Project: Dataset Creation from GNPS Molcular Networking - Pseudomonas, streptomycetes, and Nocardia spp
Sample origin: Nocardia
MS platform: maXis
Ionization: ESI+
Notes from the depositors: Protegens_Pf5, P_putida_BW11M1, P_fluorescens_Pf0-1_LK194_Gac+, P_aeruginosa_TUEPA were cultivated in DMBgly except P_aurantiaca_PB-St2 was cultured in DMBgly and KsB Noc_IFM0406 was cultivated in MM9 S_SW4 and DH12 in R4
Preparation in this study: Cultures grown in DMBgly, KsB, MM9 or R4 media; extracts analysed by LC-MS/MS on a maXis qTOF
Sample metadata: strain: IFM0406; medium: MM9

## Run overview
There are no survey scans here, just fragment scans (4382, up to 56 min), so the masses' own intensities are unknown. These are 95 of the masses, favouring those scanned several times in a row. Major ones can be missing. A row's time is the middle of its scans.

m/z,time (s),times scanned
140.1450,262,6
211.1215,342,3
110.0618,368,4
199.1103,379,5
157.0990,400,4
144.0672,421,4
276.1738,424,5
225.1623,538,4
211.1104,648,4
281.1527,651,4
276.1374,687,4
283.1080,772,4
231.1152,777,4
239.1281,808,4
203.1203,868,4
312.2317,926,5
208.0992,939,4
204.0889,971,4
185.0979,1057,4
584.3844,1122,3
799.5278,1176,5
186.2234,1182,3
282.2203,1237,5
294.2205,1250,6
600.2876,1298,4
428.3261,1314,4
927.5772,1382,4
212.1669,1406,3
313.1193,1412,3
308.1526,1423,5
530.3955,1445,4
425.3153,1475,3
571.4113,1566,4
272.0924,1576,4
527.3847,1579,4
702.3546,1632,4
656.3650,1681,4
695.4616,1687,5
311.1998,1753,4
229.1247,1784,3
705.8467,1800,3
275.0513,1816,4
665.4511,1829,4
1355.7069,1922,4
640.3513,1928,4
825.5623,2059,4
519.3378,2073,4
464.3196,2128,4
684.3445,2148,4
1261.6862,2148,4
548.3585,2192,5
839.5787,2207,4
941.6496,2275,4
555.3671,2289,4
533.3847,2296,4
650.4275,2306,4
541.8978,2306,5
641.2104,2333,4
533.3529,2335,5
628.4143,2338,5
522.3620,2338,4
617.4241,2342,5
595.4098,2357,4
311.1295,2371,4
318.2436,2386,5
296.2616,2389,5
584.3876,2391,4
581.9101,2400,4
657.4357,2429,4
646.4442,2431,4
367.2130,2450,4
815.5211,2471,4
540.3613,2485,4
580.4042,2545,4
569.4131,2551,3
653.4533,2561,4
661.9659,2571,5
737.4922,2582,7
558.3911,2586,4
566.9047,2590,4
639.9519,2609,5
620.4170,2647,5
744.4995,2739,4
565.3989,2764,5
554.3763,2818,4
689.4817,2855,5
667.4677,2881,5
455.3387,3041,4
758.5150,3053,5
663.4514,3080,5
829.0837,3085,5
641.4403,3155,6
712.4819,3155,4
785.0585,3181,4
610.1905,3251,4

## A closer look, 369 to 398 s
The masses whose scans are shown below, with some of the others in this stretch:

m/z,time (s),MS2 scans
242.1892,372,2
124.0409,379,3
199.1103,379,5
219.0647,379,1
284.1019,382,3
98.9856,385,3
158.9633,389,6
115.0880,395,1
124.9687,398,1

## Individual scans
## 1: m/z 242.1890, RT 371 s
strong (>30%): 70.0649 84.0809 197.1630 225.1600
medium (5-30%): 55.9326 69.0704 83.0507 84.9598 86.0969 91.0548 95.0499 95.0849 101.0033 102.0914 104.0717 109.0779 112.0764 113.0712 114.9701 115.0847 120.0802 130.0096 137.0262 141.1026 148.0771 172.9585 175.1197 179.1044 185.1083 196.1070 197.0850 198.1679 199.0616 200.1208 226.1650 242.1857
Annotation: Best ion formula, uncertain: C12H24N3O2+. Confidence 0.60.
Assigned peaks: 242.1857 = precursor | 225.1600 = C12H21N2O2+ loss of NH3 | 141.1026 = C7H13N2O+ | 120.0802 = C8H10N+ | 113.0712 = C5H9N2O+ | 112.0764 = C6H10NO+ | 104.0717 = C4H10NO2+ | 102.0914 = C5H12NO+ | 95.0849 = C7H11+ | 95.0499 = C6H7O+ | 91.0548 = C7H7+ | 86.0969 = C5H12N+ | 84.0809 = C5H10N+ | 70.0649 = C4H8N+ | 69.0704 = C5H9+
Chance of each structure: 3-(4-aminobutyl)-6-(2-methylpropyl)piperazine-2,5-dione, CC(C)CC1NC(=O)C(CCCCN)NC1=O as [M+H]+ (18%) | H-Lys-Leu-OH, CC(C)CC(NC(=O)C(N)CCCCN)C(=O)O as [M+H-H2O]+ (3%) | other (79%)

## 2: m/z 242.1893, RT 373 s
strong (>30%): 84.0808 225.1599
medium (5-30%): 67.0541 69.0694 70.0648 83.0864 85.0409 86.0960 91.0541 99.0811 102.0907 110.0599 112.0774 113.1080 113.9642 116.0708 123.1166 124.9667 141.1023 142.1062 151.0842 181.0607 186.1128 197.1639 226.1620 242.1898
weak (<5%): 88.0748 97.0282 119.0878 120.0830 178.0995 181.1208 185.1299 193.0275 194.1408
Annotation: Best formula C12H23N3O2 as [M+H]+; not identified further.
Assigned peaks: 225.1599 = C12H21N2O2+ loss of NH3 | 197.1639 = C11H21N2O+ loss of CH3NO | 185.1299 = C9H17N2O2+ loss of C3H7N | 141.1023 = C7H13N2O+ | 123.1166 = C9H15+ | 116.0708 = C5H10NO2+ | 113.1080 = C6H13N2+ | 110.0599 = C6H8NO+ | 102.0907 = C5H12NO+ | 99.0811 = C6H11O+ | 97.0282 = C5H5O2+ | 91.0541 = C7H7+ | 88.0748 = C4H10NO+ | 86.0960 = C5H12N+ | 84.0808 = C5H10N+ | 83.0864 = C6H11+ | 70.0648 = C4H8N+ | 69.0694 = C5H9+ | 67.0541 = C5H7+

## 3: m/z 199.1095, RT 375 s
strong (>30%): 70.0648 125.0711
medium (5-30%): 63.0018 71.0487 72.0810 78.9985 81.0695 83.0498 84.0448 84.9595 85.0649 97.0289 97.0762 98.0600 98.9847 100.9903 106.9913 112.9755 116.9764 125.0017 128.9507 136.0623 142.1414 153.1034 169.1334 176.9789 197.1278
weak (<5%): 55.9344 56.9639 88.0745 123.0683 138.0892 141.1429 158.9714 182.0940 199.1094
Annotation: Ion C9H15N2O3+, likely [M+H]+ of C9H14N2O3; structure open. Confidence 0.85.
Assigned peaks: 199.1094 = precursor | 153.1034 = C8H13N2O+ loss of CH2O2 | 125.0711 = C6H9N2O+ loss of C3H6O2 | 98.0600 = C5H8NO+ | 97.0762 = C5H9N2+ | 97.0289 = C5H5O2+ | 85.0649 = C5H9O+ | 84.0448 = C4H6NO+ | 83.0498 = C5H7O+ | 81.0695 = C6H9+ | 72.0810 = C4H10N+ | 71.0487 = C4H7O+ | 70.0648 = C4H8N+

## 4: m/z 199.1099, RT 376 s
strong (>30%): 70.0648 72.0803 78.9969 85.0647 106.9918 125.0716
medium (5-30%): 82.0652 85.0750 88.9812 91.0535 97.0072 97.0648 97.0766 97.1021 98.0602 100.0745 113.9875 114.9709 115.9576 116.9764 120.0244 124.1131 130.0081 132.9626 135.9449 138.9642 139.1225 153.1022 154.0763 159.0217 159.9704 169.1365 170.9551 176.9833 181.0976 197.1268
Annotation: Ion C9H15N2O3+, likely [M+H]+ of C9H14N2O3; structure open. Confidence 0.83.
Assigned peaks: 181.0976 = C9H13N2O2+ loss of H2O | 153.1022 = C8H13N2O+ loss of CH2O2 | 125.0716 = C6H9N2O+ loss of C3H6O2 | 124.1131 = C8H14N+ loss of CHNO3 | 98.0602 = C5H8NO+ | 97.1021 = C7H13+ | 97.0766 = C5H9N2+ | 97.0648 = C6H9O+ | 91.0535 = C7H7+ | 85.0750 = C4H9N2+ | 85.0647 = C5H9O+ | 82.0652 = C5H8N+ | 72.0803 = C4H10N+ | 70.0648 = C4H8N+

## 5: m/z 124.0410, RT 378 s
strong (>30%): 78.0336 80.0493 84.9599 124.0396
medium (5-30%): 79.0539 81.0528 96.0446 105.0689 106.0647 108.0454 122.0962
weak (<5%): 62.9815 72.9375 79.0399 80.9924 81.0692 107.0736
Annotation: Ion C6H6NO2+, likely [M+H]+ of C6H5NO2; structure open. Confidence 0.90.
Assigned peaks: 124.0396 = precursor | 96.0446 = C5H6NO+ loss of CO | 80.0493 = C5H6N+ loss of CO2 | 78.0336 = C5H4N+ loss of CH2O2

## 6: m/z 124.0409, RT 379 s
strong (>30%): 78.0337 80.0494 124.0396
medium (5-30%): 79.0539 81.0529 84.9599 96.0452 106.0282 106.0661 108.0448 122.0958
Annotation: Ion C6H6NO2+, likely [M+H]+ of C6H5NO2; structure open. Confidence 0.75.
Assigned peaks: 124.0396 = precursor | 106.0282 = C6H4NO+ loss of H2O | 96.0452 = C5H6NO+ loss of CO | 80.0494 = C5H6N+ loss of CO2 | 78.0337 = C5H4N+ loss of CH2O2
Chance of each structure for C6H5NO2 [M+H]+: nicotinic acid, O=C(O)c1cccnc1 (18%) | other (82%)

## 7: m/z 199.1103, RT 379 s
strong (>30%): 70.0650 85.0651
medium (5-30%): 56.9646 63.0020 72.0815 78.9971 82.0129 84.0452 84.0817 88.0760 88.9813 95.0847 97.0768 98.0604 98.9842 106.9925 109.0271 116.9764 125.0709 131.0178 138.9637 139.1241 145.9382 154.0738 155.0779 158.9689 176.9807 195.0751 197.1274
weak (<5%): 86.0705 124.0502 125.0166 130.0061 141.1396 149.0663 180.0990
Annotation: Ion C9H15N2O3+, likely [M+H]+ of C9H14N2O3; structure open. Confidence 0.86.
Assigned peaks: 125.0709 = C6H9N2O+ loss of C3H6O2 | 98.0604 = C5H8NO+ | 97.0768 = C5H9N2+ | 95.0847 = C7H11+ | 88.0760 = C4H10NO+ | 85.0651 = C5H9O+ | 84.0817 = C5H10N+ | 84.0452 = C4H6NO+ | 72.0815 = C4H10N+ | 70.0650 = C4H8N+

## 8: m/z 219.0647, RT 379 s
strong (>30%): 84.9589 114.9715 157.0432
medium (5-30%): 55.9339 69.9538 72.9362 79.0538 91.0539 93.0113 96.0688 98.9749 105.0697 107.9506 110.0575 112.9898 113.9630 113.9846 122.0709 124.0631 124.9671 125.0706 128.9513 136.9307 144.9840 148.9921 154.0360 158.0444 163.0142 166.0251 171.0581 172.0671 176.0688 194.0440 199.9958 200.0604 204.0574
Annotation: By mass alone: 105.0697 C8H9+, 91.0539 C7H7+, 79.0538 C6H7+. Formula: undetermined. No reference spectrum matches.

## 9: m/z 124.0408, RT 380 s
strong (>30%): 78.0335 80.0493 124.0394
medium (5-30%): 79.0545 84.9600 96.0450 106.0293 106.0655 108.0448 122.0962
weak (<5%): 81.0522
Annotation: Ion C6H6NO2+, likely [M+H]+ of C6H5NO2; structure open. A better scan would help confirm this. Confidence 0.72.
Assigned peaks: 124.0394 = precursor | 106.0293 = C6H4NO+ loss of H2O | 96.0450 = C5H6NO+ loss of CO | 80.0493 = C5H6N+ loss of CO2 | 78.0335 = C5H4N+ loss of CH2O2
Chance of each structure for C6H5NO2 [M+H]+: nicotinic acid, O=C(O)c1cccnc1 (33%) | other (67%)

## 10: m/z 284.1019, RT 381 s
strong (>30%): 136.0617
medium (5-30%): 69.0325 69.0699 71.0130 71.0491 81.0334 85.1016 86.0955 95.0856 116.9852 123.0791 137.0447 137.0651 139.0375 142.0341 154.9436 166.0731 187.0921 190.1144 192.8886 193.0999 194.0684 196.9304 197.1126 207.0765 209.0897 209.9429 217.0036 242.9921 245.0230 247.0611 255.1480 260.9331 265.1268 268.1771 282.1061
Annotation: Best ion formula, uncertain: C10H14N5O5+. Confidence 0.68.
Assigned peaks: 194.0684 = C7H8N5O2+ loss of C3H6O3 | 166.0731 = C6H8N5O+ | 137.0447 = C4H9O5+ | 123.0791 = C6H9N3+• | 95.0856 = C7H11+ | 81.0334 = C5H5O+ | 71.0491 = C4H7O+ | 71.0130 = C3H3O2+ | 69.0699 = C5H9+
Chance of each structure for C10H13N5O5 [M+H]+: 2-(6-aminopurin-9-yl)-5-(dihydroxymethyl)oxolane-3,4-diol, Nc1ncnc2c1ncn2C1OC(C(O)O)C(O)C1O (12%) | 2-(6-aminopurin-9-yl)-5-(hydroperoxymethyl)oxolane-3,4-diol, Nc1ncnc2c1ncn2C1OC(COO)C(O)C1O (3%) | 2-(6-aminopurin-9-yl)-5-(hydroxymethyl)oxolane-2,3,4-triol, Nc1ncnc2c1ncn2C1(O)OC(CO)C(O)C1O (3%) | other (82%)

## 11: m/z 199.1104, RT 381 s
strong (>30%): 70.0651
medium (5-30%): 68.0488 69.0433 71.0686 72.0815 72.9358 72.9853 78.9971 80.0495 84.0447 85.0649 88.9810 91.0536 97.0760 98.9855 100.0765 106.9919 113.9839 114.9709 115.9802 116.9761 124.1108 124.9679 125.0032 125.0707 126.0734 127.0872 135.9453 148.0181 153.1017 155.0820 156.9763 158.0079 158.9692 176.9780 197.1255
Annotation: Ion C9H15N2O3+, likely [M+H]+ of C9H14N2O3; structure open. Confidence 0.82.
Assigned peaks: 155.0820 = C7H11N2O2+ loss of C2H4O | 153.1017 = C8H13N2O+ loss of CH2O2 | 127.0872 = C6H11N2O+ loss of C3H4O2 | 125.0707 = C6H9N2O+ loss of C3H6O2 | 100.0765 = C5H10NO+ loss of C4H5NO2 | 97.0760 = C5H9N2+ | 91.0536 = C7H7+ | 85.0649 = C5H9O+ | 84.0447 = C4H6NO+ | 80.0495 = C5H6N+ | 72.0815 = C4H10N+ | 70.0651 = C4H8N+ | 68.0488 = C4H6N+

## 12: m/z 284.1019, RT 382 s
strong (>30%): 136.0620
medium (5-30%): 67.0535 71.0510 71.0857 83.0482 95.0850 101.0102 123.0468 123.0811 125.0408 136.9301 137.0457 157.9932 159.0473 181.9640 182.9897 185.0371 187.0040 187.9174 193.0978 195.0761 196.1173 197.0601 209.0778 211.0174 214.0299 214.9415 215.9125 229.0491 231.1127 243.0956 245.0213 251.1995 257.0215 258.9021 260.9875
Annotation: By mass alone: 123.0811 C8H11O+, 95.0850 C7H11+, 71.0857 C5H11+. Formula: undetermined. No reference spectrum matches.

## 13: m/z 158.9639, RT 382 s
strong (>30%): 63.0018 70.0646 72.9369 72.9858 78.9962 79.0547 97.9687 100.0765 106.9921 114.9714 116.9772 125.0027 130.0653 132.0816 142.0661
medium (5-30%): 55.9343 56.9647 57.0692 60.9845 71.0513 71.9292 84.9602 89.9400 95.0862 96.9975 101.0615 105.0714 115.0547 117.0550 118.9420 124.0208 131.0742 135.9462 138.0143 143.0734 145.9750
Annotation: Reads as salt cluster ion. A better scan would help confirm this. Confidence 0.58.

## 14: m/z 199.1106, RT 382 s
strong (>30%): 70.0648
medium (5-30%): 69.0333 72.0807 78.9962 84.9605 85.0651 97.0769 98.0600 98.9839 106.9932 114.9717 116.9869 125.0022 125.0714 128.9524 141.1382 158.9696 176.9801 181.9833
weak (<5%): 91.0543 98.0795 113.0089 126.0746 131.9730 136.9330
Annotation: Best ion formula, uncertain: C9H15N2O3+. Confidence 0.60.
Assigned peaks: 125.0714 = C6H9N2O+ loss of C3H6O2 | 98.0600 = C5H8NO+ | 97.0769 = C5H9N2+ | 91.0543 = C7H7+ | 85.0651 = C5H9O+ | 72.0807 = C4H10N+ | 70.0648 = C4H8N+ | 69.0333 = C4H5O+

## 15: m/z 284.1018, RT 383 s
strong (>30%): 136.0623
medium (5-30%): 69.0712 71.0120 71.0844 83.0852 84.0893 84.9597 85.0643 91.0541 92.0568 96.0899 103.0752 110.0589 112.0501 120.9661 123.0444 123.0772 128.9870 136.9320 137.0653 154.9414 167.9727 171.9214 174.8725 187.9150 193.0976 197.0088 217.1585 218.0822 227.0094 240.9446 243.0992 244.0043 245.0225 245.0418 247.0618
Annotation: Best ion formula, uncertain: C10H14N5O5+. Confidence 0.62.
Assigned peaks: 136.0623 = C5H6N5+ | 123.0444 = C7H7O2+ | 112.0501 = C4H6N3O+ | 103.0752 = C5H11O2+ | 91.0541 = C7H7+ | 85.0643 = C5H9O+ | 83.0852 = C6H11+ | 71.0844 = C5H11+ | 71.0120 = C3H3O2+
Chance of each structure for C10H13N5O5 [M+H]+: 2-(6-aminopurin-9-yl)-5-(dihydroxymethyl)oxolane-3,4-diol, Nc1ncnc2c1ncn2C1OC(C(O)O)C(O)C1O (13%) | 2-(6-aminopurin-9-yl)oxy-5-(hydroxymethyl)oxolane-3,4-diol, Nc1ncnc2c1ncn2OC1OC(CO)C(O)C1O (4%) | 2-(6-aminopurin-9-yl)-5-(hydroxymethyl)oxolane-2,3,4-triol, Nc1ncnc2c1ncn2C1(O)OC(CO)C(O)C1O (3%) | 2-(6-aminopurin-9-yl)-5-(hydroperoxymethyl)oxolane-3,4-diol, Nc1ncnc2c1ncn2C1OC(COO)C(O)C1O (3%) | other (77%)

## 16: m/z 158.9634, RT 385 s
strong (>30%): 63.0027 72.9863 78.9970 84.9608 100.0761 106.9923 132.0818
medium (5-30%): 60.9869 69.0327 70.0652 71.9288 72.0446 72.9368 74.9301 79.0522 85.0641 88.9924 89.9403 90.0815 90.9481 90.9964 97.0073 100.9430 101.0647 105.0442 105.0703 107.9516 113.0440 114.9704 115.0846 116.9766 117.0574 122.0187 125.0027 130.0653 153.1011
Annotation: Reads as salt cluster ion. A better scan would help confirm this. Confidence 0.70.

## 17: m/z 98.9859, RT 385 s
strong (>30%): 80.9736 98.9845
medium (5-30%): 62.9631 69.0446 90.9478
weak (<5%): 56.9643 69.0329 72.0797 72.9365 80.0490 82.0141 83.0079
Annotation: Reads as inorganic or metal-containing ion. Confidence 0.80.

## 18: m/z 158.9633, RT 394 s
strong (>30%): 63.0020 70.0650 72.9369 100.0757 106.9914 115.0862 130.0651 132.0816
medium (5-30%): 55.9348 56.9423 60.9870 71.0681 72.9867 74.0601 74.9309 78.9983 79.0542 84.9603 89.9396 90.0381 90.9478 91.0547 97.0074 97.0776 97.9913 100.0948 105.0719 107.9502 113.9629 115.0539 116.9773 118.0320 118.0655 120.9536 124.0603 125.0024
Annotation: Reads as salt cluster ion. A better scan would help confirm this. Confidence 0.75.

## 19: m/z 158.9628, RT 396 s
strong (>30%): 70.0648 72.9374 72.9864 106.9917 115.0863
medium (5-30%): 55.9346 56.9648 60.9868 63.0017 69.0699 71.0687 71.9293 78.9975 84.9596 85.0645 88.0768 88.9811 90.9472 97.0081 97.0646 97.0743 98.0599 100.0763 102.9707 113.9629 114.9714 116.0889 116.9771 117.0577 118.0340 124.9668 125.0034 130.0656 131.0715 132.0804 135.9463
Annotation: Reads as salt cluster ion. A better scan would help confirm this. Confidence 0.77.

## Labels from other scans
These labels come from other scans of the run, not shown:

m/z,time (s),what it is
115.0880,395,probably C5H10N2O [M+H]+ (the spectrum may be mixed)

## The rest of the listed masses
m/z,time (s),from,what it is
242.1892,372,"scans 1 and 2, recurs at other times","probably C12H23N3O2 [M+H]+ (perhaps background, or a peak's tail)"
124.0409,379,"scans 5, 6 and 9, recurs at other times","probably C6H5NO2 [M+H]+ (perhaps background, or a peak's tail)"
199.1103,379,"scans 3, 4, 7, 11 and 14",probably C9H14N2O3 [M+H]+
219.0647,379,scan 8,unlabelled
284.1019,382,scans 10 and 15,tentatively C10H14N5O5+
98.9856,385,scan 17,probably an inorganic or metal-containing ion
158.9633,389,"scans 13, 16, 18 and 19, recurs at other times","probably a salt cluster ion (perhaps background, or a peak's tail)"
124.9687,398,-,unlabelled